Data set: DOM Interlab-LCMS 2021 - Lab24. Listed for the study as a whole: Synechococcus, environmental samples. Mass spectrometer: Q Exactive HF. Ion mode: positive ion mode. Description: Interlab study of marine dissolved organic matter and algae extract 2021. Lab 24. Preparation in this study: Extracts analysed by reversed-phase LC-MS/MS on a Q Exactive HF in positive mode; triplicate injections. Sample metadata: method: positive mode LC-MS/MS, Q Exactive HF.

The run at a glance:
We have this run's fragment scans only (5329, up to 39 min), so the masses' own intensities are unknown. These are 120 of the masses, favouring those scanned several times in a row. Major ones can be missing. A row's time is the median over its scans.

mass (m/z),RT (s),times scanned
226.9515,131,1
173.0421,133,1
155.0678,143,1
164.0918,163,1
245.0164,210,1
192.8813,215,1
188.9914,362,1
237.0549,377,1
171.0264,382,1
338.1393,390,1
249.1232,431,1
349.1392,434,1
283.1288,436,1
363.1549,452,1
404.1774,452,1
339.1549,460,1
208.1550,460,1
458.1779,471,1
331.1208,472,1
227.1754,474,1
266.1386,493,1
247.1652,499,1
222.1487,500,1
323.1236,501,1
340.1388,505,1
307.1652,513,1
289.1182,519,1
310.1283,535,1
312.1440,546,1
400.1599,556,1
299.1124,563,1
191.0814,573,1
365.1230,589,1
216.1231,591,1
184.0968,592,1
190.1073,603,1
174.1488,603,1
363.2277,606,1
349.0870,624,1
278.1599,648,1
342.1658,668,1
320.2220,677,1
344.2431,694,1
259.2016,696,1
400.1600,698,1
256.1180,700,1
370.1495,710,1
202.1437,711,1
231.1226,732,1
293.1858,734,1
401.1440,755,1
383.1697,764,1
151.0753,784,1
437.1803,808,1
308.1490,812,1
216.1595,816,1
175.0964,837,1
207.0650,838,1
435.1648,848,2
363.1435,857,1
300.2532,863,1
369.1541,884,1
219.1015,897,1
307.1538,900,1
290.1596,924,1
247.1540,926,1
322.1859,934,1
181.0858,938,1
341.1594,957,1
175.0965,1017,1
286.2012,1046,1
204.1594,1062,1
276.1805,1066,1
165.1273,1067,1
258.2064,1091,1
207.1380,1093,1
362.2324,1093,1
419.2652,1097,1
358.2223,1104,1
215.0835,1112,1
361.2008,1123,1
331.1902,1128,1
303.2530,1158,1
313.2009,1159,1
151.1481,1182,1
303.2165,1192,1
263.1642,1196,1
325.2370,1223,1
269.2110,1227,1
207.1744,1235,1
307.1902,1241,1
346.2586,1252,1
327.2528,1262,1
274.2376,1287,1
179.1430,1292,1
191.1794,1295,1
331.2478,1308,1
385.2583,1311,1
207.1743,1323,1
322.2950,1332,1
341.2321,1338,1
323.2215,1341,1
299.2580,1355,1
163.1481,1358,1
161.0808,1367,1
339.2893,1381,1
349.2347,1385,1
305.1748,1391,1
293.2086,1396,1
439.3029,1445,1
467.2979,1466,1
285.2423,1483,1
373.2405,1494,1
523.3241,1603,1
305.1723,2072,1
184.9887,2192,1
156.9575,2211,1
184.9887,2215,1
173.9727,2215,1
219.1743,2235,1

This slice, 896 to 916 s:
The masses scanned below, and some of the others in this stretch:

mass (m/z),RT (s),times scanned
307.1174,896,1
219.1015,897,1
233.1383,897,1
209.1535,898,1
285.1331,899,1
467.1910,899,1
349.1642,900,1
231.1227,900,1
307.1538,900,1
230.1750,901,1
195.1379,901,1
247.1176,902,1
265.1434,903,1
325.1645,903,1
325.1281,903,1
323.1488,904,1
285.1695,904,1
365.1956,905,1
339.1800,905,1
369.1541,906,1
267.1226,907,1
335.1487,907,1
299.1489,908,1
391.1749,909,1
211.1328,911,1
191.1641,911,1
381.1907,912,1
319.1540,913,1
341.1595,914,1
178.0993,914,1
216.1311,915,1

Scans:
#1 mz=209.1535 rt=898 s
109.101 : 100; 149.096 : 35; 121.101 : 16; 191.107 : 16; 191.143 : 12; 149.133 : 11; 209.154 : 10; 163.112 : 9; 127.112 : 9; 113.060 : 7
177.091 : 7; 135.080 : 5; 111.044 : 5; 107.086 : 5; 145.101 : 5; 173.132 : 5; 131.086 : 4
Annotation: The ion is C13H21O2+. Confidence 1.00.
Annotated peaks: m/z 107.086 C8H11+ (loss of C5H10O2); m/z 109.101 C8H13+ (loss of C5H8O2); m/z 111.044 C6H7O2+ (loss of C7H14); m/z 113.060 C6H9O2+ (loss of C7H12); m/z 121.101 C9H13+ (loss of C4H8O2); m/z 127.112 C8H15O+ (loss of C5H6O); m/z 131.086 C10H11+; m/z 135.080 C9H11O+ (loss of C4H10O); m/z 145.101 C11H13+; m/z 149.096 C10H13O+ (loss of C3H8O); m/z 149.133 C11H17+ (loss of C2H4O2); m/z 163.112 C11H15O+ (loss of C2H6O); m/z 173.132 C13H17+ (loss of 2 H2O); m/z 191.143 C13H19O+ (loss of H2O); m/z 209.154 C13H21O2+ (precursor)

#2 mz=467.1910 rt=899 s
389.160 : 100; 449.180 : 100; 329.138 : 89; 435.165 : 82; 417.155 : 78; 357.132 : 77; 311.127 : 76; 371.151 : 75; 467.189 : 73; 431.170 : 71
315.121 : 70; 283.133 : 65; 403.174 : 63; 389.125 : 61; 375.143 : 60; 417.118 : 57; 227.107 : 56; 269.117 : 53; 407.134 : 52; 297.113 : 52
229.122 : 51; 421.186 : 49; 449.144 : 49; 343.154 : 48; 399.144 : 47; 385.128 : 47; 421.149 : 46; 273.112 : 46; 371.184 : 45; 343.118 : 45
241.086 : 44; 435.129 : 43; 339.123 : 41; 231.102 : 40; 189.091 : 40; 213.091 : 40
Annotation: C23H31O10+; most likely C23H30O10 as [M+H]+. No structure assigned. Confidence 0.83.
Annotated peaks: m/z 189.091 C12H13O2+; m/z 213.091 C14H13O2+; m/z 227.107 C15H15O2+; m/z 229.122 C15H17O2+; m/z 231.102 C14H15O3+; m/z 241.086 C15H13O3+; m/z 269.117 C17H17O3+ (loss of C6H14O7); m/z 273.112 C16H17O4+ (loss of C7H14O6); m/z 283.133 C18H19O3+ (loss of C5H12O7); m/z 329.138 C19H21O5+ (loss of C4H10O5); m/z 339.123 C20H19O5+; m/z 343.154 C20H23O5+ (loss of C3H8O5); m/z 371.184 C22H27O5+ (loss of CH4O5); m/z 385.128 C21H21O7+; m/z 389.160 C21H25O7+ (loss of C2H6O3); m/z 399.144 C22H23O7+; m/z 403.174 C22H27O7+ (loss of CH2O2 + H2O); m/z 407.134 C20H23O9+ (loss of C3H8O); m/z 417.155 C22H25O8+; m/z 421.149 C21H25O9+ (loss of C2H6O); m/z 421.186 C22H29O8+ (loss of CH2O2); m/z 431.170 C23H27O8+ (loss of 2 H2O); m/z 435.165 C22H27O9+ (loss of CH4O); m/z 449.180 C23H29O9+ (loss of H2O); m/z 467.189 C23H31O10+ (precursor)

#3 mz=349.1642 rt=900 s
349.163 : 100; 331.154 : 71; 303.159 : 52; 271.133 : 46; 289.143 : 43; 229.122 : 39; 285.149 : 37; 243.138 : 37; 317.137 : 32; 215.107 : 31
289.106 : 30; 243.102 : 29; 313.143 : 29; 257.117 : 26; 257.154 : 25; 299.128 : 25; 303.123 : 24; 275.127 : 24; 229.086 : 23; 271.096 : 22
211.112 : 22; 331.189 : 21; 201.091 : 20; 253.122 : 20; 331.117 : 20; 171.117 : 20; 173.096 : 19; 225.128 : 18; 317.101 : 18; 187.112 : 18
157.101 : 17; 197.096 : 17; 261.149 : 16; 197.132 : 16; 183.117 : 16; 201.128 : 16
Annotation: C19H25O6+; most likely C19H24O6 as [M+H]+. No structure assigned. Confidence 0.72.
Annotated peaks: m/z 157.101 C12H13+ (loss of C7H12O6); m/z 171.117 C13H15+ (loss of C6H10O6); m/z 173.096 C12H13O+ (loss of C7H12O5); m/z 183.117 C14H15+ (loss of C5H10O6); m/z 187.112 C13H15O+ (loss of C6H10O5); m/z 197.096 C14H13O+ (loss of C5H12O5); m/z 197.132 C15H17+ (loss of C4H8O6); m/z 201.091 C13H13O2+ (loss of C6H12O4); m/z 201.128 C14H17O+ (loss of C5H8O5); m/z 211.112 C15H15O+ (loss of C4H10O5); m/z 215.107 C14H15O2+ (loss of C5H10O4); m/z 225.128 C16H17O+ (loss of C3H8O5); m/z 229.086 C14H13O3+ (loss of C5H12O3); m/z 229.122 C15H17O2+ (loss of C4H8O4); m/z 243.102 C15H15O3+ (loss of C4H10O3); m/z 243.138 C16H19O2+ (loss of C3H6O4); m/z 253.122 C17H17O2+; m/z 257.117 C16H17O3+ (loss of C3H8O3); m/z 257.154 C17H21O2+ (loss of C2H4O4); m/z 261.149 C16H21O3+ (loss of C3H4O3); m/z 271.096 C16H15O4+; m/z 271.133 C17H19O3+ (loss of C2H6O3); m/z 275.127 C16H19O4+ (loss of C3H6O2); m/z 285.149 C18H21O3+ (loss of CH2O2 + H2O); m/z 289.106 C16H17O5+ (loss of C3H8O); m/z 289.143 C17H21O4+ (loss of C2H4O2); m/z 299.128 C18H19O4+; m/z 303.123 C17H19O5+ (loss of C2H6O); m/z 303.159 C18H23O4+ (loss of CH2O2); m/z 313.143 C19H21O4+ (loss of 2 H2O); m/z 331.154 C19H23O5+ (loss of H2O); m/z 349.163 C19H25O6+ (precursor)

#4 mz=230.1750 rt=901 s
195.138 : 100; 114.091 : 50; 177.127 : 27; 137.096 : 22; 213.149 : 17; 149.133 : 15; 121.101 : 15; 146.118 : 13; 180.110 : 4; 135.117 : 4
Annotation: The ion is C12H24NO3+. Confidence 1.00. Likely class: Lactones.
Annotated peaks: m/z 121.101 C9H13+; m/z 135.117 C10H15+; m/z 137.096 C9H13O+; m/z 149.133 C11H17+; m/z 177.127 C12H17O+ (loss of 2 H2O + NH3); m/z 195.138 C12H19O2+ (loss of H2O + NH3); m/z 213.149 C12H21O3+ (loss of NH3)

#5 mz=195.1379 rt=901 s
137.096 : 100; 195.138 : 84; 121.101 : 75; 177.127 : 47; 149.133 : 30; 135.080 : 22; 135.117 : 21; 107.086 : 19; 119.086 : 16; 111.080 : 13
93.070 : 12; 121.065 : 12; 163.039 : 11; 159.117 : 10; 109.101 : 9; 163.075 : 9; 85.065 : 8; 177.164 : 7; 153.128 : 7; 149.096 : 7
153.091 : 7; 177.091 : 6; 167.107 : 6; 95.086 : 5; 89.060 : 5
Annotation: The ion is C12H19O2+. Confidence 1.00.
Annotated peaks: m/z 85.065 C5H9O+ (loss of C7H10O); m/z 93.070 C7H9+ (loss of C5H10O2); m/z 95.086 C7H11+ (loss of C5H8O2); m/z 107.086 C8H11+ (loss of C4H8O2); m/z 109.101 C8H13+ (loss of C4H6O2); m/z 111.080 C7H11O+ (loss of C5H8O); m/z 119.086 C9H11+ (loss of C3H8O2); m/z 121.065 C8H9O+ (loss of C4H10O); m/z 121.101 C9H13+ (loss of C3H6O2); m/z 135.080 C9H11O+ (loss of C3H8O); m/z 135.117 C10H15+ (loss of C2H4O2); m/z 137.096 C9H13O+ (loss of C3H6O); m/z 149.096 C10H13O+ (loss of C2H6O); m/z 149.133 C11H17+ (loss of CH2O2); m/z 153.091 C9H13O2+ (loss of C3H6); m/z 153.128 C10H17O+ (loss of C2H2O); m/z 159.117 C12H15+ (loss of 2 H2O); m/z 167.107 C10H15O2+ (loss of C2H4); m/z 177.127 C12H17O+ (loss of H2O); m/z 195.138 C12H19O2+ (precursor)

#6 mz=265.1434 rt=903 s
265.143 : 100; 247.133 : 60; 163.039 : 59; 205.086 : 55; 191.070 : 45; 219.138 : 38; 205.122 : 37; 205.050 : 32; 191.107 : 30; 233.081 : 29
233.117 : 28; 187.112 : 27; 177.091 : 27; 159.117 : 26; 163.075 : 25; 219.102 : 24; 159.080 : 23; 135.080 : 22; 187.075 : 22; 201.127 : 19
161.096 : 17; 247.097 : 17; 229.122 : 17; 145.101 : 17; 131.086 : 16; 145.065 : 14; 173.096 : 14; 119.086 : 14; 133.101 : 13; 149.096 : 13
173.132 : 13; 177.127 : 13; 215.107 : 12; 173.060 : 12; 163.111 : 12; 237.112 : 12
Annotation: The ion is C15H21O4+. Confidence 1.00.
Annotated peaks: m/z 119.086 C9H11+ (loss of C6H10O4); m/z 131.086 C10H11+ (loss of C5H10O4); m/z 133.101 C10H13+ (loss of C5H8O4); m/z 135.080 C9H11O+ (loss of C6H10O3); m/z 145.065 C10H9O+ (loss of C5H12O3); m/z 145.101 C11H13+ (loss of C4H8O4); m/z 149.096 C10H13O+ (loss of C5H8O3); m/z 159.080 C11H11O+ (loss of C4H10O3); m/z 159.117 C12H15+ (loss of C3H6O4); m/z 161.096 C11H13O+ (loss of C4H8O3); m/z 163.039 C9H7O3+ (loss of C6H14O); m/z 163.075 C10H11O2+ (loss of C5H10O2); m/z 163.111 C11H15O+ (loss of C4H6O3); m/z 173.096 C12H13O+ (loss of C3H8O3); m/z 173.132 C13H17+ (loss of C2H4O4); m/z 177.091 C11H13O2+ (loss of C4H8O2); m/z 177.127 C12H17O+ (loss of C3H4O3); m/z 187.075 C12H11O2+; m/z 187.112 C13H15O+ (loss of C2H6O3); m/z 191.070 C11H11O3+ (loss of C4H10O); m/z 191.107 C12H15O2+ (loss of C3H6O2); m/z 201.127 C14H17O+ (loss of CH2O2 + H2O); m/z 205.086 C12H13O3+ (loss of C3H8O); m/z 205.122 C13H17O2+ (loss of C2H4O2); m/z 215.107 C14H15O2+; m/z 219.102 C13H15O3+ (loss of C2H6O); m/z 219.138 C14H19O2+ (loss of CH2O2); m/z 229.122 C15H17O2+ (loss of 2 H2O); m/z 233.117 C14H17O3+ (loss of CH4O); m/z 237.112 C13H17O4+ (loss of C2H4); m/z 247.133 C15H19O3+ (loss of H2O); m/z 265.143 C15H21O4+ (precursor)

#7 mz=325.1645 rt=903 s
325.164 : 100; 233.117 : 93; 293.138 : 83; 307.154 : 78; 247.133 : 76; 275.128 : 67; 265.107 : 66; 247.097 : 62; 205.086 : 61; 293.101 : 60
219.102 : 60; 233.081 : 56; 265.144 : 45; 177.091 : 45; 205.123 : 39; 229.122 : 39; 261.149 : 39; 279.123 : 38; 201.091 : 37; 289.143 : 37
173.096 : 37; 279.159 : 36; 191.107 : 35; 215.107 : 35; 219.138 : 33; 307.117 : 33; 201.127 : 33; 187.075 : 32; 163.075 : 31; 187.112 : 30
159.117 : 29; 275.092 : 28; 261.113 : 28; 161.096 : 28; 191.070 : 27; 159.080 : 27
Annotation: C17H25O6+; most likely C17H24O6 as [M+H]+. No structure assigned. Confidence 0.86.
Annotated peaks: m/z 159.080 C11H11O+ (loss of C6H14O5); m/z 159.117 C12H15+ (loss of C5H10O6); m/z 161.096 C11H13O+ (loss of C6H12O5); m/z 163.075 C10H11O2+ (loss of C7H14O4); m/z 173.096 C12H13O+ (loss of C5H12O5); m/z 177.091 C11H13O2+ (loss of C6H12O4); m/z 187.112 C13H15O+ (loss of C4H10O5); m/z 191.070 C11H11O3+ (loss of C6H14O3); m/z 191.107 C12H15O2+ (loss of C5H10O4); m/z 201.127 C14H17O+ (loss of C3H8O5); m/z 205.086 C12H13O3+ (loss of C5H12O3); m/z 205.123 C13H17O2+ (loss of C4H8O4); m/z 215.107 C14H15O2+; m/z 219.102 C13H15O3+ (loss of C4H10O3); m/z 219.138 C14H19O2+ (loss of C3H6O4); m/z 229.122 C15H17O2+; m/z 233.117 C14H17O3+ (loss of C3H8O3); m/z 247.097 C14H15O4+; m/z 247.133 C15H19O3+ (loss of C2H6O3); m/z 261.113 C15H17O4+; m/z 261.149 C16H21O3+ (loss of CH2O2 + H2O); m/z 265.107 C14H17O5+ (loss of C3H8O); m/z 265.144 C15H21O4+ (loss of C2H4O2); m/z 275.128 C16H19O4+; m/z 279.123 C15H19O5+ (loss of C2H6O); m/z 279.159 C16H23O4+ (loss of CH2O2); m/z 289.143 C17H21O4+ (loss of 2 H2O); m/z 293.138 C16H21O5+ (loss of CH4O); m/z 307.154 C17H23O5+ (loss of H2O); m/z 325.164 C17H25O6+ (precursor)

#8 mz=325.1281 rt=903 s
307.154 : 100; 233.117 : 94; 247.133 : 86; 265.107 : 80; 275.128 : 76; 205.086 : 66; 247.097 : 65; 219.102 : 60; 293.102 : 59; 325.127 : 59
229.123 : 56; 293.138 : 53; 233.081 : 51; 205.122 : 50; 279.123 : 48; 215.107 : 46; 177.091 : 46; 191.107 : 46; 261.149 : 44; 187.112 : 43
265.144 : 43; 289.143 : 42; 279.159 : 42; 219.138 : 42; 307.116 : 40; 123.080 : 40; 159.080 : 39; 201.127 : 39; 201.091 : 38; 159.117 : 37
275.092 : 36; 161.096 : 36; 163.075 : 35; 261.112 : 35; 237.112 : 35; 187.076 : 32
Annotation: The ion is C16H21O7+. Confidence 1.00.
Annotated peaks: m/z 123.080 C8H11O+; m/z 159.080 C11H11O+ (loss of C5H10O6); m/z 159.117 C12H15+ (loss of C4H6O7); m/z 161.096 C11H13O+ (loss of C5H8O6); m/z 163.075 C10H11O2+ (loss of C6H10O5); m/z 177.091 C11H13O2+ (loss of C5H8O5); m/z 187.076 C12H11O2+ (loss of C4H10O5); m/z 187.112 C13H15O+ (loss of C3H6O6); m/z 191.107 C12H15O2+ (loss of C4H6O5); m/z 201.091 C13H13O2+ (loss of C3H8O5); m/z 201.127 C14H17O+ (loss of C2H4O6); m/z 205.086 C12H13O3+ (loss of C4H8O4); m/z 205.122 C13H17O2+ (loss of C3H4O5); m/z 215.107 C14H15O2+ (loss of C2H6O5); m/z 219.102 C13H15O3+ (loss of C3H6O4); m/z 219.138 C14H19O2+ (loss of C2H2O5); m/z 229.123 C15H17O2+ (loss of CH4O5); m/z 233.081 C13H13O4+ (loss of C3H8O3); m/z 233.117 C14H17O3+ (loss of C2H4O4); m/z 237.112 C13H17O4+ (loss of C3H4O3); m/z 247.097 C14H15O4+ (loss of C2H6O3); m/z 247.133 C15H19O3+ (loss of CH2O4); m/z 261.112 C15H17O4+ (loss of CH2O2 + H2O); m/z 265.107 C14H17O5+ (loss of C2H4O2); m/z 275.092 C15H15O5+; m/z 279.123 C15H19O5+ (loss of CH2O2); m/z 293.102 C15H17O6+ (loss of CH4O); m/z 325.127 C16H21O7+ (precursor)

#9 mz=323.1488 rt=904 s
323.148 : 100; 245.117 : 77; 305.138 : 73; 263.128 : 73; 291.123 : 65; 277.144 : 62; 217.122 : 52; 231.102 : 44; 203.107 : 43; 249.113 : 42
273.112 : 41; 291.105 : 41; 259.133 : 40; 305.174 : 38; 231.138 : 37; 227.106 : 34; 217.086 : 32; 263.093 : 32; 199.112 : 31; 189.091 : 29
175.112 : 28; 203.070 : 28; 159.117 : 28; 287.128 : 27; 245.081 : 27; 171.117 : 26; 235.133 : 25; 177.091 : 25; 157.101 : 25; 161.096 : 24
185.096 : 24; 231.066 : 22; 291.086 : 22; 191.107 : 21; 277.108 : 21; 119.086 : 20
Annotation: The ion is C17H23O6+. Confidence 1.00.
Annotated peaks: m/z 119.086 C9H11+; m/z 157.101 C12H13+ (loss of C5H10O6); m/z 159.117 C12H15+ (loss of C5H8O6); m/z 161.096 C11H13O+ (loss of C6H10O5); m/z 171.117 C13H15+ (loss of C4H8O6); m/z 175.112 C12H15O+ (loss of C5H8O5); m/z 177.091 C11H13O2+ (loss of C6H10O4); m/z 185.096 C13H13O+ (loss of C4H10O5); m/z 189.091 C12H13O2+ (loss of C5H10O4); m/z 191.107 C12H15O2+ (loss of C5H8O4); m/z 199.112 C14H15O+ (loss of C3H8O5); m/z 203.070 C12H11O3+ (loss of C5H12O3); m/z 203.107 C13H15O2+ (loss of C4H8O4); m/z 217.086 C13H13O3+ (loss of C4H10O3); m/z 217.122 C14H17O2+ (loss of C3H6O4); m/z 227.106 C15H15O2+; m/z 231.102 C14H15O3+ (loss of C3H8O3); m/z 231.138 C15H19O2+ (loss of C2H4O4); m/z 235.133 C14H19O3+ (loss of C3H4O3); m/z 245.081 C14H13O4+; m/z 245.117 C15H17O3+ (loss of C2H6O3); m/z 249.113 C14H17O4+ (loss of C3H6O2); m/z 259.133 C16H19O3+ (loss of CH2O2 + H2O); m/z 263.128 C15H19O4+ (loss of C2H4O2); m/z 273.112 C16H17O4+; m/z 277.108 C15H17O5+ (loss of C2H6O); m/z 277.144 C16H21O4+ (loss of CH2O2); m/z 287.128 C17H19O4+ (loss of 2 H2O); m/z 291.123 C16H19O5+ (loss of CH4O); m/z 305.138 C17H21O5+ (loss of H2O); m/z 323.148 C17H23O6+ (precursor)

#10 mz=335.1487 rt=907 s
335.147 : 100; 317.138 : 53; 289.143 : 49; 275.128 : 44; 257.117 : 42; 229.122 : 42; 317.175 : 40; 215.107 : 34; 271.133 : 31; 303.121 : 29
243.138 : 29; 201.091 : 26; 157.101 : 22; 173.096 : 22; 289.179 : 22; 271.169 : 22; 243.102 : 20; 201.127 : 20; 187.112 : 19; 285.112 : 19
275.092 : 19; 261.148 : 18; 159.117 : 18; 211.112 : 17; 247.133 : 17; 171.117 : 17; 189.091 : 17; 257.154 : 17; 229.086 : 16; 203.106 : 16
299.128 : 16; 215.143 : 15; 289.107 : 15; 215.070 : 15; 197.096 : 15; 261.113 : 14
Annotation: The ion is C18H23O6+. Confidence 1.00.
Annotated peaks: m/z 157.101 C12H13+ (loss of C6H10O6); m/z 159.117 C12H15+ (loss of C6H8O6); m/z 171.117 C13H15+ (loss of C5H8O6); m/z 173.096 C12H13O+ (loss of C6H10O5); m/z 187.112 C13H15O+ (loss of C5H8O5); m/z 189.091 C12H13O2+ (loss of C6H10O4); m/z 197.096 C14H13O+ (loss of C4H10O5); m/z 201.091 C13H13O2+ (loss of C5H10O4); m/z 201.127 C14H17O+ (loss of C4H6O5); m/z 203.106 C13H15O2+ (loss of C5H8O4); m/z 211.112 C15H15O+ (loss of C3H8O5); m/z 215.070 C13H11O3+ (loss of C5H12O3); m/z 215.107 C14H15O2+ (loss of C4H8O4); m/z 215.143 C15H19O+ (loss of C3H4O5); m/z 229.086 C14H13O3+ (loss of C4H10O3); m/z 229.122 C15H17O2+ (loss of C3H6O4); m/z 243.102 C15H15O3+ (loss of C3H8O3); m/z 243.138 C16H19O2+ (loss of C2H4O4); m/z 247.133 C15H19O3+ (loss of C3H4O3); m/z 257.117 C16H17O3+ (loss of C2H6O3); m/z 257.154 C17H21O2+ (loss of CH2O4); m/z 261.113 C15H17O4+ (loss of C3H6O2); m/z 261.148 C16H21O3+ (loss of C2H2O3); m/z 271.133 C17H19O3+ (loss of CH2O2 + H2O); m/z 275.092 C15H15O5+ (loss of C3H8O); m/z 275.128 C16H19O4+ (loss of C2H4O2); m/z 285.112 C17H17O4+; m/z 289.107 C16H17O5+ (loss of C2H6O); m/z 289.143 C17H21O4+ (loss of CH2O2); m/z 299.128 C18H19O4+ (loss of 2 H2O); m/z 317.138 C18H21O5+ (loss of H2O); m/z 335.147 C18H23O6+ (precursor)

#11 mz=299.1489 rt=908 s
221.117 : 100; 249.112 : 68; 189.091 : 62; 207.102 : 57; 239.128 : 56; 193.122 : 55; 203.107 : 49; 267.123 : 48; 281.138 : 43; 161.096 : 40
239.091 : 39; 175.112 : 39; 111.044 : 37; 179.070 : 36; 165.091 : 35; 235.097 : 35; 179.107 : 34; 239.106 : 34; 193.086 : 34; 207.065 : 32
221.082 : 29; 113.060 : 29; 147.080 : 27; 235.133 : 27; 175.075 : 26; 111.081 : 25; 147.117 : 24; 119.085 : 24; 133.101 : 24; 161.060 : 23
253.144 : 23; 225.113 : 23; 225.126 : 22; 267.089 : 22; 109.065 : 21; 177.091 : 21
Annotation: C15H23O6+; most likely C15H22O6 as [M+H]+. No structure assigned. Confidence 0.89.
Annotated peaks: m/z 109.065 C7H9O+ (loss of C8H14O5); m/z 111.044 C6H7O2+ (loss of C9H16O4); m/z 111.081 C7H11O+ (loss of C8H12O5); m/z 113.060 C6H9O2+ (loss of C9H14O4); m/z 119.085 C9H11+ (loss of C6H12O6); m/z 133.101 C10H13+ (loss of C5H10O6); m/z 147.080 C10H11O+ (loss of C5H12O5); m/z 147.117 C11H15+ (loss of C4H8O6); m/z 161.060 C10H9O2+; m/z 161.096 C11H13O+ (loss of C4H10O5); m/z 165.091 C10H13O2+ (loss of C5H10O4); m/z 175.112 C12H15O+ (loss of C3H8O5); m/z 177.091 C11H13O2+ (loss of C4H10O4); m/z 179.070 C10H11O3+ (loss of C5H12O3); m/z 179.107 C11H15O2+ (loss of C4H8O4); m/z 189.091 C12H13O2+; m/z 193.086 C11H13O3+ (loss of C4H10O3); m/z 193.122 C12H17O2+ (loss of C3H6O4); m/z 203.107 C13H15O2+; m/z 207.102 C12H15O3+ (loss of C3H8O3); m/z 221.082 C12H13O4+; m/z 221.117 C13H17O3+ (loss of C2H6O3); m/z 225.113 C12H17O4+ (loss of C3H6O2); m/z 235.097 C13H15O4+; m/z 235.133 C14H19O3+ (loss of CH2O2 + H2O); m/z 239.091 C12H15O5+ (loss of C3H8O); m/z 239.128 C13H19O4+ (loss of C2H4O2); m/z 249.112 C14H17O4+; m/z 253.144 C14H21O4+ (loss of CH2O2); m/z 267.123 C14H19O5+ (loss of CH4O); m/z 281.138 C15H21O5+ (loss of H2O)

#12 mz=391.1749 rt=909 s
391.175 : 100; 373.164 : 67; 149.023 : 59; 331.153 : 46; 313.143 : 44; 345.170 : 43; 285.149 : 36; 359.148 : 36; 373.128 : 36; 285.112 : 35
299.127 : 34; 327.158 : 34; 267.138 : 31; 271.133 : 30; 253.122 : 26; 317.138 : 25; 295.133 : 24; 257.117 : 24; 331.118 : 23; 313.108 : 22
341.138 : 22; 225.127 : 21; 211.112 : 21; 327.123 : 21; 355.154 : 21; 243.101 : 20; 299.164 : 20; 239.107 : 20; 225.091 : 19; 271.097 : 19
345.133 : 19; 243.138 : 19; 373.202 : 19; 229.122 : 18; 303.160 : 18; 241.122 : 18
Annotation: C21H27O7+; most likely C21H26O7 as [M+H]+. No structure assigned. Confidence 0.83.
Chance of each structure for C21H26O7 [M+H]+: COC1=CC(O)C2CC3OC(=O)CC4C(C)=C(OC)C(=O)C(C2(C)C1=O)C34C (0.08); Salvinorin B, COC(=O)C1CC(O)C(=O)C2C1(C)CCC1C(=O)OC(c3ccoc3)CC12C (0.06); other (0.86)
Annotated peaks: m/z 149.023 C8H5O3+; m/z 211.112 C15H15O+ (loss of C6H12O6); m/z 225.091 C15H13O2+ (loss of C6H14O5); m/z 225.127 C16H17O+ (loss of C5H10O6); m/z 229.122 C15H17O2+ (loss of C6H10O5); m/z 239.107 C16H15O2+ (loss of C5H12O5); m/z 241.122 C16H17O2+ (loss of C5H10O5); m/z 243.101 C15H15O3+ (loss of C6H12O4); m/z 243.138 C16H19O2+ (loss of C5H8O5); m/z 253.122 C17H17O2+ (loss of C4H10O5); m/z 257.117 C16H17O3+ (loss of C5H10O4); m/z 267.138 C18H19O2+ (loss of C3H8O5); m/z 271.097 C16H15O4+ (loss of C5H12O3); m/z 271.133 C17H19O3+ (loss of C4H8O4); m/z 285.112 C17H17O4+ (loss of C4H10O3); m/z 285.149 C18H21O3+ (loss of C3H6O4); m/z 295.133 C19H19O3+; m/z 299.127 C18H19O4+ (loss of C3H8O3); m/z 299.164 C19H23O3+ (loss of C2H4O4); m/z 303.160 C18H23O4+ (loss of C3H4O3); m/z 313.108 C18H17O5+; m/z 313.143 C19H21O4+ (loss of C2H6O3); m/z 317.138 C18H21O5+ (loss of C3H6O2); m/z 327.123 C19H19O5+; m/z 327.158 C20H23O4+ (loss of CH2O2 + H2O); m/z 331.118 C18H19O6+ (loss of C3H8O); m/z 331.153 C19H23O5+ (loss of C2H4O2); m/z 341.138 C20H21O5+; m/z 345.133 C19H21O6+ (loss of C2H6O); m/z 345.170 C20H25O5+ (loss of CH2O2); m/z 355.154 C21H23O5+ (loss of 2 H2O); m/z 373.164 C21H25O6+ (loss of H2O); m/z 391.175 C21H27O7+ (precursor)

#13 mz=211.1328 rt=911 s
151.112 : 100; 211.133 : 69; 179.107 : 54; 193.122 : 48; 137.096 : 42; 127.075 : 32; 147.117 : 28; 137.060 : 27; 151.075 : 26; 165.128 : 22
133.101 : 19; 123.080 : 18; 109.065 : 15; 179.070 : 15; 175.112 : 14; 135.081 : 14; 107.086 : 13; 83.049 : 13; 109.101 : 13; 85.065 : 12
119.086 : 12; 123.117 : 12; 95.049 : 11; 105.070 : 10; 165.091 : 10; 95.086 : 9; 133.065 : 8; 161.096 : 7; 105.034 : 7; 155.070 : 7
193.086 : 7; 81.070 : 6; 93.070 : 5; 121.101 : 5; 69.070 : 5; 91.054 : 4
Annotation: The ion is C12H19O3+. Confidence 1.00.
Annotated peaks: m/z 69.070 C5H9+ (loss of C7H10O3); m/z 81.070 C6H9+ (loss of C6H10O3); m/z 83.049 C5H7O+ (loss of C7H12O2); m/z 85.065 C5H9O+ (loss of C7H10O2); m/z 91.054 C7H7+ (loss of C5H12O3); m/z 93.070 C7H9+ (loss of C5H10O3); m/z 95.049 C6H7O+ (loss of C6H12O2); m/z 95.086 C7H11+ (loss of C5H8O3); m/z 105.034 C7H5O+; m/z 105.070 C8H9+ (loss of C4H10O3); m/z 107.086 C8H11+ (loss of C4H8O3); m/z 109.065 C7H9O+ (loss of C5H10O2); m/z 109.101 C8H13+ (loss of C4H6O3); m/z 119.086 C9H11+ (loss of C3H8O3); m/z 121.101 C9H13+ (loss of C3H6O3); m/z 123.080 C8H11O+ (loss of C4H8O2); m/z 123.117 C9H15+ (loss of C3H4O3); m/z 127.075 C7H11O2+ (loss of C5H8O); m/z 133.065 C9H9O+; m/z 133.101 C10H13+ (loss of C2H6O3); m/z 135.081 C9H11O+ (loss of C3H8O2); m/z 137.060 C8H9O2+ (loss of C4H10O); m/z 137.096 C9H13O+ (loss of C3H6O2); m/z 147.117 C11H15+ (loss of CH2O2 + H2O); m/z 151.075 C9H11O2+ (loss of C3H8O); m/z 151.112 C10H15O+ (loss of C2H4O2); m/z 155.070 C8H11O3+ (loss of C4H8); m/z 161.096 C11H13O+; m/z 165.091 C10H13O2+ (loss of C2H6O); m/z 165.128 C11H17O+ (loss of CH2O2); m/z 175.112 C12H15O+ (loss of 2 H2O); m/z 179.107 C11H15O2+ (loss of CH4O); m/z 193.122 C12H17O2+ (loss of H2O); m/z 211.133 C12H19O3+ (precursor)

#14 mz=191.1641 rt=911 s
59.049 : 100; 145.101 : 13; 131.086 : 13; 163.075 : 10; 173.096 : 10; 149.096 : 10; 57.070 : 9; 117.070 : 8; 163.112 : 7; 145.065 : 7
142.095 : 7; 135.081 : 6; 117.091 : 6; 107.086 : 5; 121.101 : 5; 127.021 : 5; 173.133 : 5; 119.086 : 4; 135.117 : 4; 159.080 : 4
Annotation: C10H23O3+; most likely C10H22O3 as [M+H]+. No structure assigned. Confidence 0.94. Likely class: Organooxygen compounds.
Annotated peaks: m/z 57.070 C4H9+ (loss of C6H14O3); m/z 59.049 C3H7O+ (loss of C7H16O2); m/z 107.086 C8H11+; m/z 117.091 C6H13O2+ (loss of C4H10O); m/z 121.101 C9H13+

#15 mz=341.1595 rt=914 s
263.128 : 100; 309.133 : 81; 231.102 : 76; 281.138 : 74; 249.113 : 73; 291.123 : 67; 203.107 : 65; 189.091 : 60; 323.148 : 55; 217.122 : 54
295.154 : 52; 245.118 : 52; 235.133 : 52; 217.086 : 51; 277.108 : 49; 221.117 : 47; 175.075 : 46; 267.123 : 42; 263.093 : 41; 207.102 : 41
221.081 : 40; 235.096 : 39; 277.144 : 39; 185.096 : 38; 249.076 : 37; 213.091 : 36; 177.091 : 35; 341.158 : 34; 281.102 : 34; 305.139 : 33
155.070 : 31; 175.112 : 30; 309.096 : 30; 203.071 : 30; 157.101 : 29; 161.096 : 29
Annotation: C17H25O7+; most likely C17H24O7 as [M+H]+. No structure assigned. Confidence 0.95.
Annotated peaks: m/z 155.070 C8H11O3+ (loss of C9H14O4); m/z 157.101 C12H13+ (loss of C5H12O7); m/z 161.096 C11H13O+ (loss of C6H12O6); m/z 175.075 C11H11O2+ (loss of C6H14O5); m/z 175.112 C12H15O+ (loss of C5H10O6); m/z 177.091 C11H13O2+ (loss of C6H12O5); m/z 185.096 C13H13O+; m/z 189.091 C12H13O2+ (loss of C5H12O5); m/z 203.107 C13H15O2+ (loss of C4H10O5); m/z 207.102 C12H15O3+ (loss of C5H10O4); m/z 213.091 C14H13O2+; m/z 217.122 C14H17O2+ (loss of C3H8O5); m/z 221.081 C12H13O4+ (loss of C5H12O3); m/z 221.117 C13H17O3+ (loss of C4H8O4); m/z 231.102 C14H15O3+; m/z 235.096 C13H15O4+ (loss of C4H10O3); m/z 235.133 C14H19O3+ (loss of C3H6O4); m/z 245.118 C15H17O3+; m/z 249.113 C14H17O4+ (loss of C3H8O3); m/z 263.093 C14H15O5+; m/z 263.128 C15H19O4+ (loss of C2H6O3); m/z 267.123 C14H19O5+ (loss of C3H6O2); m/z 277.108 C15H17O5+; m/z 277.144 C16H21O4+ (loss of CH2O2 + H2O); m/z 281.102 C14H17O6+ (loss of C3H8O); m/z 281.138 C15H21O5+ (loss of C2H4O2); m/z 291.123 C16H19O5+; m/z 295.154 C16H23O5+ (loss of CH2O2); m/z 305.139 C17H21O5+ (loss of 2 H2O); m/z 309.133 C16H21O6+ (loss of CH4O); m/z 323.148 C17H23O6+ (loss of H2O); m/z 341.158 C17H25O7+ (precursor)

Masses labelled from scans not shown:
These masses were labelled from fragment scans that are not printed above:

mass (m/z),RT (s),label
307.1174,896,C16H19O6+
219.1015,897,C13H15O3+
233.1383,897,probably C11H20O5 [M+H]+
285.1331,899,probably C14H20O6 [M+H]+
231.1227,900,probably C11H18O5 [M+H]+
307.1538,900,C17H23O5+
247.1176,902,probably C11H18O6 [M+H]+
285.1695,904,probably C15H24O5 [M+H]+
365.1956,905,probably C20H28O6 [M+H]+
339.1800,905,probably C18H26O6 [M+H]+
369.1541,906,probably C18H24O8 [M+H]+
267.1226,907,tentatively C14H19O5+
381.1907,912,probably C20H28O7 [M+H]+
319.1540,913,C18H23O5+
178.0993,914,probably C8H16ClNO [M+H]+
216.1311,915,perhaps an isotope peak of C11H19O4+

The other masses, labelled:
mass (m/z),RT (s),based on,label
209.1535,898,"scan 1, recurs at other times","C13H21O2+ (perhaps background, or a peak's tail)"
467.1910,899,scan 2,probably C23H30O10 [M+H]+
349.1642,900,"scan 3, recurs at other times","probably C19H24O6 [M+H]+ (perhaps background, or a peak's tail)"
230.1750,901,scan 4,C12H24NO3+
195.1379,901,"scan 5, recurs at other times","C12H19O2+ (perhaps background, or a peak's tail)"
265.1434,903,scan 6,C15H21O4+
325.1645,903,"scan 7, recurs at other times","probably C17H24O6 [M+H]+ (perhaps background, or a peak's tail)"
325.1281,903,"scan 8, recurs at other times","C16H21O7+ (perhaps background, or a peak's tail)"
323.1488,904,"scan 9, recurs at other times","C17H23O6+ (perhaps background, or a peak's tail)"
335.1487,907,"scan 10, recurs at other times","C18H23O6+ (perhaps background, or a peak's tail)"
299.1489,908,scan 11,probably C15H22O6 [M+H]+
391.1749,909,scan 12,probably C21H26O7 [M+H]+
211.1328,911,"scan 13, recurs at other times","C12H19O3+ (perhaps background, or a peak's tail)"
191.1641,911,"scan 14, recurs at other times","probably C10H22O3 [M+H]+ (perhaps background, or a peak's tail)"
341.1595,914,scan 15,probably C17H24O7 [M+H]+